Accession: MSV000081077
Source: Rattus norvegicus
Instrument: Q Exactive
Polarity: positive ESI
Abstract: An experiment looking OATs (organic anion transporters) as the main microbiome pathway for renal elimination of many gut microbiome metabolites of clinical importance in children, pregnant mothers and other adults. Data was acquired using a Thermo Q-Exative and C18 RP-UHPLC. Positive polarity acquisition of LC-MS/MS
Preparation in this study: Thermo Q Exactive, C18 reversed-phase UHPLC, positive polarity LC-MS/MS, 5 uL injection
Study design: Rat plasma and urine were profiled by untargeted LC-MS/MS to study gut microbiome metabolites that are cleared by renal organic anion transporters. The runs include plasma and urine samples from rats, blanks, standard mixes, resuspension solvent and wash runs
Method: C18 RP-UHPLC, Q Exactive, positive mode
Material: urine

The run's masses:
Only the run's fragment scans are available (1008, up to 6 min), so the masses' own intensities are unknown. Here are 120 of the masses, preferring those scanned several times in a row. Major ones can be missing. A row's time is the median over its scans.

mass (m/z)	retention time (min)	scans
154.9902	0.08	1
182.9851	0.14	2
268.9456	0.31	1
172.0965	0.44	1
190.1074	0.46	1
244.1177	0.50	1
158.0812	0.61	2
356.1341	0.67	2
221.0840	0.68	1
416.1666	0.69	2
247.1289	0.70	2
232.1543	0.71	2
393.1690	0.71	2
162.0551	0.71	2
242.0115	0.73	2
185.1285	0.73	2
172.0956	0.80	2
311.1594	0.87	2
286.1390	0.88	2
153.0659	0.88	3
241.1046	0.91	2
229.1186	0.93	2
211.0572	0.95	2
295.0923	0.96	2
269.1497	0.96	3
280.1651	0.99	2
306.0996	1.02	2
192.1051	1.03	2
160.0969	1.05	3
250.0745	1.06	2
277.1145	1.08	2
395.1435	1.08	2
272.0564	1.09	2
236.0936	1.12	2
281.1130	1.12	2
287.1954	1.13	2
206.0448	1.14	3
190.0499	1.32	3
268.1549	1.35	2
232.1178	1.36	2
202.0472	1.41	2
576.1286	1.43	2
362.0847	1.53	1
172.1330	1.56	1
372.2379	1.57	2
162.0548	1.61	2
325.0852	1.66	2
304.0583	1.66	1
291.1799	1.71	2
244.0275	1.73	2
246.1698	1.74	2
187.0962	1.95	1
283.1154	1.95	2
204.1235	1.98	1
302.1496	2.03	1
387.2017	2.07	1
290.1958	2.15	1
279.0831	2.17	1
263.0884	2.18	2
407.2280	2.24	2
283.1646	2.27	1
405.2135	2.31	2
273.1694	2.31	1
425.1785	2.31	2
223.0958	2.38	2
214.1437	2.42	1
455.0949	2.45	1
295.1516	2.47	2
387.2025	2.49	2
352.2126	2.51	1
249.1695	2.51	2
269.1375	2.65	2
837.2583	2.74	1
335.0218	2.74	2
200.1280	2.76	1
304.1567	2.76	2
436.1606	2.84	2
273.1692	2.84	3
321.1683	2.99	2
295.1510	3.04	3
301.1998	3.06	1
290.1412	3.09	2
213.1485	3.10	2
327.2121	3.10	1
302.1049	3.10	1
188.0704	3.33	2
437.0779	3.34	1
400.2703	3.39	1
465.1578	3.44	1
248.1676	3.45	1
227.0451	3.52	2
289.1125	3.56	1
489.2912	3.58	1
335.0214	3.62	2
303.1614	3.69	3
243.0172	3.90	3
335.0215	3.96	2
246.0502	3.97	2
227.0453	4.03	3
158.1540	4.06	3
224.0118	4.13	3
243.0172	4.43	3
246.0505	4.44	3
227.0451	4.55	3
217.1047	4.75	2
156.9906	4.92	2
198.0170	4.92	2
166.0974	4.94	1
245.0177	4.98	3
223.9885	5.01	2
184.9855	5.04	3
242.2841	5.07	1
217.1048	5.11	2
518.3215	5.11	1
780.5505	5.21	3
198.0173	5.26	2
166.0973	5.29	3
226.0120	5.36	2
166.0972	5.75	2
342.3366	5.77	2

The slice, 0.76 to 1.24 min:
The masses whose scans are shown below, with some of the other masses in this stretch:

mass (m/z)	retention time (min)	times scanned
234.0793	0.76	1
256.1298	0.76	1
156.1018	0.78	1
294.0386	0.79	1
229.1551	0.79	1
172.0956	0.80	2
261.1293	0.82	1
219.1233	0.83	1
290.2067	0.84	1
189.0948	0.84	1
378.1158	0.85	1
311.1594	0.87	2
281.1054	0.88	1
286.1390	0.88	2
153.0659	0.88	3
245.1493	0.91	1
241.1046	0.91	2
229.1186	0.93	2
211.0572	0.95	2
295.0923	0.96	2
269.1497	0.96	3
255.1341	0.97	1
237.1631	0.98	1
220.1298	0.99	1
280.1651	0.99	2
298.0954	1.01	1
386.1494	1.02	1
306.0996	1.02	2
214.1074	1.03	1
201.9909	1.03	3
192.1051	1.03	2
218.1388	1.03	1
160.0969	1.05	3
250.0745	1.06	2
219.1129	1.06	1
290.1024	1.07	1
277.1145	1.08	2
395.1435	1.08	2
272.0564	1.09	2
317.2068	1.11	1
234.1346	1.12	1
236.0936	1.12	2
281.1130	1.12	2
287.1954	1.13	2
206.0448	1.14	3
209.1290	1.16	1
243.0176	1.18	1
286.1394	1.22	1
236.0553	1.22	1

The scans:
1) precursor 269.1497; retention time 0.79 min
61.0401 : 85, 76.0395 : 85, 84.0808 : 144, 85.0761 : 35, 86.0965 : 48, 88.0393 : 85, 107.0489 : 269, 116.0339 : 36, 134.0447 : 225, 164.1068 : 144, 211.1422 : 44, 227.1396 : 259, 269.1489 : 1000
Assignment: Best ion formula, uncertain: C13H21N2O4+.
Annotated peaks: m/z 269.1489 precursor; m/z 227.1396 C11H19N2O3+ loss of C2H2O; m/z 164.1068 C10H14NO+ loss of C3H7NO3; m/z 134.0447 C4H8NO4+ loss of C9H13N; m/z 116.0339 C4H6NO3+ loss of C9H15NO; m/z 107.0489 C7H7O+ loss of C6H14N2O3; m/z 88.0393 C3H6NO2+ loss of C10H15NO2; m/z 86.0965 C5H12N+ loss of C8H9NO4; m/z 85.0761 C4H9N2+ loss of C9H12O4; m/z 84.0808 C5H10N+ loss of C8H11NO4; m/z 76.0395 C2H6NO2+ loss of C11H15NO2

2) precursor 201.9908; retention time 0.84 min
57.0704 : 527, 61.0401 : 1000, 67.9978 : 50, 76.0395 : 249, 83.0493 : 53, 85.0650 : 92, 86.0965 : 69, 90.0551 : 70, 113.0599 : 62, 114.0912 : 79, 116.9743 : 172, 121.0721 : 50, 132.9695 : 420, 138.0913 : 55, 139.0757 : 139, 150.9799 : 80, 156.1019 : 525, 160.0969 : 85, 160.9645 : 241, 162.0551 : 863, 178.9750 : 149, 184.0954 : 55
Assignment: Reads as inorganic or metal-containing ion. A better scan would help confirm this.

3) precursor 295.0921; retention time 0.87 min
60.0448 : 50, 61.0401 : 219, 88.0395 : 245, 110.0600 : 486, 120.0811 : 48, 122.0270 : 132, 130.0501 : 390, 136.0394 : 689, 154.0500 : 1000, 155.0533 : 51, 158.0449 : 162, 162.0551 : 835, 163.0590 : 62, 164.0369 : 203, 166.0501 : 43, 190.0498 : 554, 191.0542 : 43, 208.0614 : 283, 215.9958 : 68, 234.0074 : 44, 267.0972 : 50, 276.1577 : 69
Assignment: Ion C13H15N2O6+, likely [M+H]+ of C13H14N2O6; structure open.
Annotated peaks: m/z 267.0972 C12H15N2O5+ loss of CO; m/z 208.0614 C10H10NO4+ loss of C3H5NO2; m/z 190.0498 C10H8NO3+ loss of C3H7NO3; m/z 166.0501 C8H8NO3+ loss of C5H7NO3; m/z 162.0551 C9H8NO2+ loss of C4H7NO4; m/z 158.0449 C6H8NO4+ loss of C7H7NO2; m/z 154.0500 C7H8NO3+ loss of C6H7NO3; m/z 136.0394 C7H6NO2+ loss of C6H9NO4; m/z 130.0501 C5H8NO3+ loss of C8H7NO3; m/z 120.0811 C8H10N+ loss of C5H5NO6; m/z 110.0600 C6H8NO+ loss of C7H7NO5; m/z 88.0395 C3H6NO2+; m/z 60.0448 C2H6NO+

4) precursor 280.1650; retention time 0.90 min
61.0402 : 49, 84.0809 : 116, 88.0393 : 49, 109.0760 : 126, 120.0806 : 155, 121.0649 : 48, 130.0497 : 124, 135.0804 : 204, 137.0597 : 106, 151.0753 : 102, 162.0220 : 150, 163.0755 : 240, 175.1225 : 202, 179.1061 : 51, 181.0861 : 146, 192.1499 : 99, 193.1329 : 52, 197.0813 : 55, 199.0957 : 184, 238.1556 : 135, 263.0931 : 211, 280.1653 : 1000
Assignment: Best ion formula, uncertain: C14H22N3O3+. A better scan would help confirm this.
Annotated peaks: m/z 280.1653 precursor; m/z 238.1556 C12H20N3O2+ loss of C2H2O; m/z 199.0957 C8H13N3O3+•; m/z 193.1329 C11H17N2O+ loss of C3H5NO2; m/z 192.1499 C11H18N3+ loss of C3H4O3; m/z 181.0861 C10H13O3+ loss of C4H9N3; m/z 179.1061 C11H15O2+ loss of C3H7N3O; m/z 175.1225 C11H15N2+ loss of C3H7NO3; m/z 163.0755 C10H11O2+ loss of C4H11N3O; m/z 151.0753 C9H11O2+ loss of C5H11N3O; m/z 137.0597 C8H9O2+ loss of C6H13N3O; m/z 135.0804 C9H11O+ loss of C5H11N3O2; m/z 130.0497 C5H8NO3+ loss of C9H14N2; m/z 121.0649 C8H9O+ loss of C6H13N3O2; m/z 120.0806 C8H10N+ loss of C6H12N2O3; m/z 109.0760 C6H9N2+ loss of C8H13NO3; m/z 88.0393 C3H6NO2+ loss of C11H16N2O; m/z 84.0809 C5H10N+ loss of C9H12N2O3

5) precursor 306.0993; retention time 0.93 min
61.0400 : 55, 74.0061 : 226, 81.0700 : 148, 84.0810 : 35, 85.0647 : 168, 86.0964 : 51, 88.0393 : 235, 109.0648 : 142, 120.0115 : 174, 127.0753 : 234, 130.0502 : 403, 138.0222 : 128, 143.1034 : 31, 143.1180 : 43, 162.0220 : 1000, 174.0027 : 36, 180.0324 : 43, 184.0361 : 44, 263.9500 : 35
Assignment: Best ion formula, uncertain: C12H20NO6S+.
Annotated peaks: m/z 180.0324 C5H10NO4S+ loss of C7H10O2; m/z 162.0220 C5H8NO3S+ loss of C7H12O3; m/z 138.0222 C3H8NO3S+ loss of C9H12O3; m/z 130.0502 C5H8NO3+ loss of C7H12O3S; m/z 127.0753 C7H11O2+ loss of C5H9NO4S; m/z 120.0115 C3H6NO2S+ loss of C9H14O4; m/z 109.0648 C7H9O+ loss of C5H11NO5S; m/z 88.0393 C3H6NO2+; m/z 86.0964 C5H12N+; m/z 85.0647 C5H9O+; m/z 81.0700 C6H9+; m/z 74.0061 C2H4NS+

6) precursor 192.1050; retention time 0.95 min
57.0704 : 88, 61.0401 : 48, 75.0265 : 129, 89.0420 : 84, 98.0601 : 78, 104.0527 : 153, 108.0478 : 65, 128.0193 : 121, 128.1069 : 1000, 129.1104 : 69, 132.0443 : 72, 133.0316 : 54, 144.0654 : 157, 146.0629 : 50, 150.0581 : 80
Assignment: Ion C8H18NO2S+, likely [M+H]+ of C8H17NO2S; structure open.
Annotated peaks: m/z 150.0581 C5H12NO2S+ loss of C3H6; m/z 146.0629 C6H12NOS+ loss of C2H6O; m/z 133.0316 C5H9O2S+ loss of C3H9N; m/z 128.1069 C7H14NO+ loss of CH4OS; m/z 108.0478 C3H10NOS+ loss of C5H8O; m/z 104.0527 C4H10NS+ loss of C4H8O2; m/z 98.0601 C5H8NO+; m/z 89.0420 C4H9S+ loss of C4H9NO2; m/z 75.0265 C3H7S+ loss of C5H11NO2; m/z 57.0704 C4H9+ loss of C4H9NO2S

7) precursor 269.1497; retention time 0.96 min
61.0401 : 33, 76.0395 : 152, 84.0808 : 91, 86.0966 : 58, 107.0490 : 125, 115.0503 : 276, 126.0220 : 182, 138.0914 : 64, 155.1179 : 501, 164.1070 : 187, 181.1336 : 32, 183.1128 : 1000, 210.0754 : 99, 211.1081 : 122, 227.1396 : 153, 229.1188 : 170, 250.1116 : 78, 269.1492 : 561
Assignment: Best ion formula, uncertain: C13H21N2O4+. A better scan would help confirm this.
Annotated peaks: m/z 269.1492 precursor; m/z 229.1188 C10H17N2O4+ loss of C3H4; m/z 227.1396 C11H19N2O3+ loss of C2H2O; m/z 211.1081 C10H15N2O3+ loss of C3H6O; m/z 210.0754 C10H12NO4+ loss of C3H9N; m/z 183.1128 C9H15N2O2+ loss of C4H6O2; m/z 164.1070 C10H14NO+ loss of C3H7NO3; m/z 155.1179 C8H15N2O+ loss of C5H6O3; m/z 138.0914 C8H12NO+ loss of C5H9NO3; m/z 115.0503 C4H7N2O2+ loss of C9H14O2; m/z 107.0490 C7H7O+ loss of C6H14N2O3; m/z 86.0966 C5H12N+ loss of C8H9NO4; m/z 84.0808 C5H10N+ loss of C8H11NO4; m/z 76.0395 C2H6NO2+ loss of C11H15NO2

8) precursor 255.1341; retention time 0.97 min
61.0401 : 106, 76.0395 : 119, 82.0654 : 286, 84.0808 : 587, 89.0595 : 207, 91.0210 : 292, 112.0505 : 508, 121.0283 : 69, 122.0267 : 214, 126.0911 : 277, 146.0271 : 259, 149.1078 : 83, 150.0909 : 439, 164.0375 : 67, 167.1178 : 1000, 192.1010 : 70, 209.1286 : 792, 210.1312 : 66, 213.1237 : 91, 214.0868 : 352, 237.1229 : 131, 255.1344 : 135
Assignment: Ion C12H19N2O4+, likely [M+H]+ of C12H18N2O4; structure open. Likely class: Carboxylic acids and derivatives.
Annotated peaks: m/z 255.1344 precursor; m/z 237.1229 C12H17N2O3+ loss of H2O; m/z 213.1237 C10H17N2O3+ loss of C2H2O; m/z 209.1286 C11H17N2O2+ loss of CH2O2; m/z 192.1010 C11H14NO2+ loss of CH5NO2; m/z 167.1178 C9H15N2O+ loss of C3H4O3; m/z 150.0909 C9H12NO+ loss of C3H7NO3; m/z 149.1078 C9H13N2+ loss of C3H6O4; m/z 126.0911 C7H12NO+ loss of C5H7NO3; m/z 121.0283 C7H5O2+ loss of C5H14N2O2; m/z 89.0595 C4H9O2+ loss of C8H10N2O2; m/z 84.0808 C5H10N+ loss of C7H9NO4; m/z 82.0654 C5H8N+ loss of C7H11NO4; m/z 76.0395 C2H6NO2+ loss of C10H13NO2
Chance of each structure for C12H18N2O4 [M+H]+: 2-acetamido-6-(5-oxo-2H-pyrrol-1-yl)hexanoic acid, CC(=O)NC(CCCCN1CC=CC1=O)C(=O)O, p=30%; CC#CC(=O)NCCCCC(NC(C)=O)C(=O)O (in silico), p=3%; something else, p=67%

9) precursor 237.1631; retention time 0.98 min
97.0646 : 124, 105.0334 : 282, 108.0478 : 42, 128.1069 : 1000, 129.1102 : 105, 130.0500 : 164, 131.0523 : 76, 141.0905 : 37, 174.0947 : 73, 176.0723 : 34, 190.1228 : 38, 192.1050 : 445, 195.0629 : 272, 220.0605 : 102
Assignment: Precursor loses C2H7N to 192.1050. Tentative formulas, best first: C10H25N2O2S+ 0.26. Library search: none.

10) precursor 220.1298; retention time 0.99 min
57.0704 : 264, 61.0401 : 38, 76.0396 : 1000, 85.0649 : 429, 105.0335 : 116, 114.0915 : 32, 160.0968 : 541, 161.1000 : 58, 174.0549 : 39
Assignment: Low-mass fragments fit 160.0968 C7H14NO3+, 85.0649 C5H9O+, 76.0396 C2H6NO2+, 57.0704 C4H9+. Tentative formulas, best first: C8H18N3O4+ 0.15. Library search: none.

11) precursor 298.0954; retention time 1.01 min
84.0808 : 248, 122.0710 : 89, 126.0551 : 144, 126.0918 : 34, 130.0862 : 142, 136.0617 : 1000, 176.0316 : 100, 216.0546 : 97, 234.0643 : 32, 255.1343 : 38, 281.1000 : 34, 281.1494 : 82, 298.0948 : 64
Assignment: Ion C11H16N5O3S+, likely [M+H]+ of C11H15N5O3S; structure open. A better scan would help confirm this.
Annotated peaks: m/z 298.0948 precursor; m/z 216.0546 C6H10N5O2S+ loss of C5H6O; m/z 136.0617 C5H6N5+ loss of C6H10O3S; m/z 130.0862 C6H12NO2+ loss of C5H4N4OS; m/z 126.0551 C6H8NO2+ loss of C5H8N4OS; m/z 122.0710 C6H8N3+ loss of C5H8N2O3S; m/z 84.0808 C5H10N+
Chance of each structure for C11H15N5O3S [M+H]+: 5'-methylthioadenosine, CSCC1OC(n2cnc3c(N)ncnc32)C(O)C1O, p=35%; something else, p=65%

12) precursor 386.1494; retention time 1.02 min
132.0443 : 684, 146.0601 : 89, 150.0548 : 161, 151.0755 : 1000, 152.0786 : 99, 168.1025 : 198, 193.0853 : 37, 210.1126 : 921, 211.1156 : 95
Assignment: Low-mass fragments fit 168.1025 C9H14NO2+. No formula scored well. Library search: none.

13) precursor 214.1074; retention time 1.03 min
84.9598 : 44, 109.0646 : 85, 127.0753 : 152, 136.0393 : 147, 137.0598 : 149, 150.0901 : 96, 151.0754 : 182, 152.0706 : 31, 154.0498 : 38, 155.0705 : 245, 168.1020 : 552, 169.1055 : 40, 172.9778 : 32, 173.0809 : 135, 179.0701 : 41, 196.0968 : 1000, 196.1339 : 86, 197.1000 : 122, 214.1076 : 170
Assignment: Ion C10H16NO4+, likely [M+H]+ of C10H15NO4; structure open.
Annotated peaks: m/z 214.1076 precursor; m/z 196.0968 C10H14NO3+ loss of H2O; m/z 179.0701 C10H11O3+ loss of H2O + NH3; m/z 173.0809 C8H13O4+ loss of C2H3N; m/z 168.1020 C9H14NO2+ loss of CH2O2; m/z 155.0705 C8H11O3+ loss of C2H5NO; m/z 151.0754 C9H11O2+ loss of CH5NO2; m/z 137.0598 C8H9O2+ loss of C2H7NO2; m/z 136.0393 C7H6NO2+; m/z 127.0753 C7H11O2+ loss of C3H5NO2; m/z 109.0646 C7H9O+ loss of C3H7NO3

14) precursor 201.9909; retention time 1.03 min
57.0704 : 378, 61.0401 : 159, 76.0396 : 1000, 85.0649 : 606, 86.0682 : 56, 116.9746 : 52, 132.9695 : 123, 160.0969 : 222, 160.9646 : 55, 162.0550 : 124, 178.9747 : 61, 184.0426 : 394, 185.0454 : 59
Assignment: Reads as inorganic or metal-containing ion. A better scan would help confirm this.

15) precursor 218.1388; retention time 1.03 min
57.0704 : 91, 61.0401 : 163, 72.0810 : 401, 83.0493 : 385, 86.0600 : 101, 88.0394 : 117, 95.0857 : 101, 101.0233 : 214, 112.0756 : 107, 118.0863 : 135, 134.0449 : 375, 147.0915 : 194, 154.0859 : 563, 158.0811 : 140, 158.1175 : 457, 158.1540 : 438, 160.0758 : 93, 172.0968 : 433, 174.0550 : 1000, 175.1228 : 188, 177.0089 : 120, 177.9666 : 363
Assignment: The ion is C10H20NO4+.
Annotated peaks: m/z 172.0968 C8H14NO3+ loss of C2H6O; m/z 158.1175 C8H16NO2+ loss of C2H4O2; m/z 158.0811 C7H12NO3+ loss of C3H8O; m/z 154.0859 C8H12NO2+; m/z 134.0449 C4H8NO4+ loss of C6H12; m/z 118.0863 C5H12NO2+ loss of C5H8O2; m/z 112.0756 C6H10NO+ loss of C4H10O3; m/z 101.0233 C4H5O3+ loss of C6H15NO; m/z 95.0857 C7H11+ loss of C3H9NO4; m/z 88.0394 C3H6NO2+ loss of C7H14O2; m/z 86.0600 C4H8NO+ loss of C6H12O3; m/z 83.0493 C5H7O+ loss of C5H13NO3; m/z 72.0810 C4H10N+ loss of C6H10O4; m/z 57.0704 C4H9+ loss of C6H11NO4

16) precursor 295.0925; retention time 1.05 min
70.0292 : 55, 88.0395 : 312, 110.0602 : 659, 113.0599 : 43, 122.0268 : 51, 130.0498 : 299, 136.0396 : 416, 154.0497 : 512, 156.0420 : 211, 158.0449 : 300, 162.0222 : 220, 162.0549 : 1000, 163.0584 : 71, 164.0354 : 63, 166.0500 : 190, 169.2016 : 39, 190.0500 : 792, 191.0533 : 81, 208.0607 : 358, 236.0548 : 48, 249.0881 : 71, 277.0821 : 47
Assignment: Ion C13H15N2O6+, likely [M+H]+ of C13H14N2O6; structure open.
Annotated peaks: m/z 277.0821 C13H13N2O5+ loss of H2O; m/z 236.0548 C11H10NO5+ loss of C2H5NO; m/z 208.0607 C10H10NO4+ loss of C3H5NO2; m/z 190.0500 C10H8NO3+ loss of C3H7NO3; m/z 166.0500 C8H8NO3+ loss of C5H7NO3; m/z 162.0549 C9H8NO2+ loss of C4H7NO4; m/z 158.0449 C6H8NO4+ loss of C7H7NO2; m/z 156.0420 C7H8O4+•; m/z 154.0497 C7H8NO3+ loss of C6H7NO3; m/z 136.0396 C7H6NO2+ loss of C6H9NO4; m/z 130.0498 C5H8NO3+ loss of C8H7NO3; m/z 113.0599 C6H9O2+ loss of C7H6N2O4; m/z 110.0602 C6H8NO+ loss of C7H7NO5; m/z 88.0395 C3H6NO2+; m/z 70.0292 C3H4NO+

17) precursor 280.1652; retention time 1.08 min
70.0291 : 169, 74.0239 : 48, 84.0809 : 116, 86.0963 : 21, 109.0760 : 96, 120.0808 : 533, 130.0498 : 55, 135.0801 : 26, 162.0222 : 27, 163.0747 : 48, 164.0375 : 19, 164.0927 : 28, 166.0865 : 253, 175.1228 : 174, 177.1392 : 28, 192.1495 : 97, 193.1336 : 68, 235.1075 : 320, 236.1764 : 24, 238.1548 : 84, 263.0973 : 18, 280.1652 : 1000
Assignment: Best ion formula, uncertain: C14H22N3O3+. A better scan would help confirm this.
Annotated peaks: m/z 280.1652 precursor; m/z 238.1548 C12H20N3O2+ loss of C2H2O; m/z 236.1764 C13H22N3O+ loss of CO2; m/z 235.1075 C12H15N2O3+ loss of C2H7N; m/z 193.1336 C11H17N2O+ loss of C3H5NO2; m/z 192.1495 C11H18N3+ loss of C3H4O3; m/z 177.1392 C11H17N2+ loss of C3H5NO3; m/z 175.1228 C11H15N2+ loss of C3H7NO3; m/z 166.0865 C9H12NO2+ loss of C5H10N2O; m/z 163.0747 C10H11O2+ loss of C4H11N3O; m/z 135.0801 C9H11O+ loss of C5H11N3O2; m/z 130.0498 C5H8NO3+ loss of C9H14N2; m/z 120.0808 C8H10N+ loss of C6H12N2O3; m/z 109.0760 C6H9N2+ loss of C8H13NO3; m/z 84.0809 C5H10N+ loss of C9H12N2O3; m/z 74.0239 C2H4NO2+; m/z 70.0291 C3H4NO+

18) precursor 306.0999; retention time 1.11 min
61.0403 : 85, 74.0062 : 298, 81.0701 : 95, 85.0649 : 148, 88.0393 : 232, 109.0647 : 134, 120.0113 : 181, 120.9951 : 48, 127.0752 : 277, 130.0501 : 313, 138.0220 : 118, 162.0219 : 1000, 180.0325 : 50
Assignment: Best ion formula, uncertain: C12H20NO6S+.
Annotated peaks: m/z 180.0325 C5H10NO4S+ loss of C7H10O2; m/z 162.0219 C5H8NO3S+ loss of C7H12O3; m/z 138.0220 C3H8NO3S+ loss of C9H12O3; m/z 130.0501 C5H8NO3+ loss of C7H12O3S; m/z 127.0752 C7H11O2+ loss of C5H9NO4S; m/z 120.9951 C3H5O3S+ loss of C9H15NO3; m/z 120.0113 C3H6NO2S+ loss of C9H14O4; m/z 109.0647 C7H9O+ loss of C5H11NO5S; m/z 88.0393 C3H6NO2+; m/z 85.0649 C5H9O+; m/z 81.0701 C6H9+; m/z 74.0062 C2H4NS+

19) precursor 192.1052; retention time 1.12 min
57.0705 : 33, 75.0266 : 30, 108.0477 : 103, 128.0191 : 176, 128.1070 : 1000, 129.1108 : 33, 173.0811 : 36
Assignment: Ion C8H18NO2S+, likely [M+H]+ of C8H17NO2S; structure open.
Annotated peaks: m/z 128.1070 C7H14NO+ loss of CH4OS; m/z 108.0477 C3H10NOS+ loss of C5H8O

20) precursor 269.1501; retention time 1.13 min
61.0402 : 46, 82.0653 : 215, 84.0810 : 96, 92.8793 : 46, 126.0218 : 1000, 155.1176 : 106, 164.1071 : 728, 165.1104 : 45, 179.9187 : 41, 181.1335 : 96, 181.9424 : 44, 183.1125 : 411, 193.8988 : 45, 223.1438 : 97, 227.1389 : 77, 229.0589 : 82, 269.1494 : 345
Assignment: Best ion formula, uncertain: C13H21N2O4+.
Annotated peaks: m/z 269.1494 precursor; m/z 227.1389 C11H19N2O3+ loss of C2H2O; m/z 223.1438 C12H19N2O2+ loss of CH2O2; m/z 183.1125 C9H15N2O2+ loss of C4H6O2; m/z 181.1335 C10H17N2O+ loss of C3H4O3; m/z 164.1071 C10H14NO+ loss of C3H7NO3; m/z 155.1176 C8H15N2O+ loss of C5H6O3; m/z 84.0810 C5H10N+ loss of C8H11NO4; m/z 82.0653 C5H8N+ loss of C8H13NO4

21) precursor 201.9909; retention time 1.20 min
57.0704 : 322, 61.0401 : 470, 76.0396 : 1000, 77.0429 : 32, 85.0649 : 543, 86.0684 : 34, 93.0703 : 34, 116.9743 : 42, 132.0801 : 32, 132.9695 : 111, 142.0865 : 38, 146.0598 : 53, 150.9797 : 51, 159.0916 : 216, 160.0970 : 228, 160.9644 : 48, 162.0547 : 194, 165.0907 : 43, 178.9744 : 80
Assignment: No formula scored well. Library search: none.

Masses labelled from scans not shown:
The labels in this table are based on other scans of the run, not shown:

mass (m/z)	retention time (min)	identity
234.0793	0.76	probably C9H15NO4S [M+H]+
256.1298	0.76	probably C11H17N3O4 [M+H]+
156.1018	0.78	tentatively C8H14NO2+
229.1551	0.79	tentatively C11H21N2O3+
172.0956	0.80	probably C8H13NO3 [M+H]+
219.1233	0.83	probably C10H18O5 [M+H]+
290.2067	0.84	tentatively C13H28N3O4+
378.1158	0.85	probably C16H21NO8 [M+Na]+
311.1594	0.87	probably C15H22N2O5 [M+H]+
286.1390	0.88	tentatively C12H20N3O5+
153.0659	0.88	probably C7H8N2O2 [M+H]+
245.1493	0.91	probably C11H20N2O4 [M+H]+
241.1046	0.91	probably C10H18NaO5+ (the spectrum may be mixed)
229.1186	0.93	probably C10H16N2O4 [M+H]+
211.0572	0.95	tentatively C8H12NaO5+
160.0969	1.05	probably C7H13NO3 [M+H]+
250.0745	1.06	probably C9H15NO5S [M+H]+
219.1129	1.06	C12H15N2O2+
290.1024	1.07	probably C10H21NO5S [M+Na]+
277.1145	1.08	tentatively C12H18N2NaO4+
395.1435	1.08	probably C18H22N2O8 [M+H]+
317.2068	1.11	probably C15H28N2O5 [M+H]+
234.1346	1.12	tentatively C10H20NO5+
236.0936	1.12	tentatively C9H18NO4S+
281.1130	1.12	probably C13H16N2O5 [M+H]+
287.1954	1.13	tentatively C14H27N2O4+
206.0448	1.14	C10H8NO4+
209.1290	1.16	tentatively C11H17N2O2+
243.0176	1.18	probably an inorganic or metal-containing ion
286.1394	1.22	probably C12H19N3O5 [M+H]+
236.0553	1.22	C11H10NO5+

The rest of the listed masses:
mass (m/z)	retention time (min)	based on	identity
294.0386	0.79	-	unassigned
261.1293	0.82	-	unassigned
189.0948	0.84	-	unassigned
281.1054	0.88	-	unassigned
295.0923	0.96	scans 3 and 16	probably C13H14N2O6 [M+H]+
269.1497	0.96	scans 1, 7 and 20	tentatively C13H21N2O4+
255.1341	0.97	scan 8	probably C12H18N2O4 [M+H]+
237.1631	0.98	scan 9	unassigned
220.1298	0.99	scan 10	unassigned
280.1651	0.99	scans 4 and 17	tentatively C14H22N3O3+
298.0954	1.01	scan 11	probably C11H15N5O3S [M+H]+
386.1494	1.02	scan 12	unassigned
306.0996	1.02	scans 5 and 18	tentatively C12H20NO6S+
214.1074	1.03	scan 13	probably C10H15NO4 [M+H]+
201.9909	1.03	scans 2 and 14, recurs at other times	probably an inorganic or metal-containing ion (perhaps background, or a peak's tail)
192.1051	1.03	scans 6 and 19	probably C8H17NO2S [M+H]+
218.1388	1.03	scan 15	C10H20NO4+
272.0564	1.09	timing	probably [M+Na]+ of the molecule that gives 250.0745 (C9H15NO5S)

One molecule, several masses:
- At 1.06 min, 2 masses probably come from one molecule, C9H15NO5S: 250.0745 [M+H]+ and 272.0564 [M+Na]+.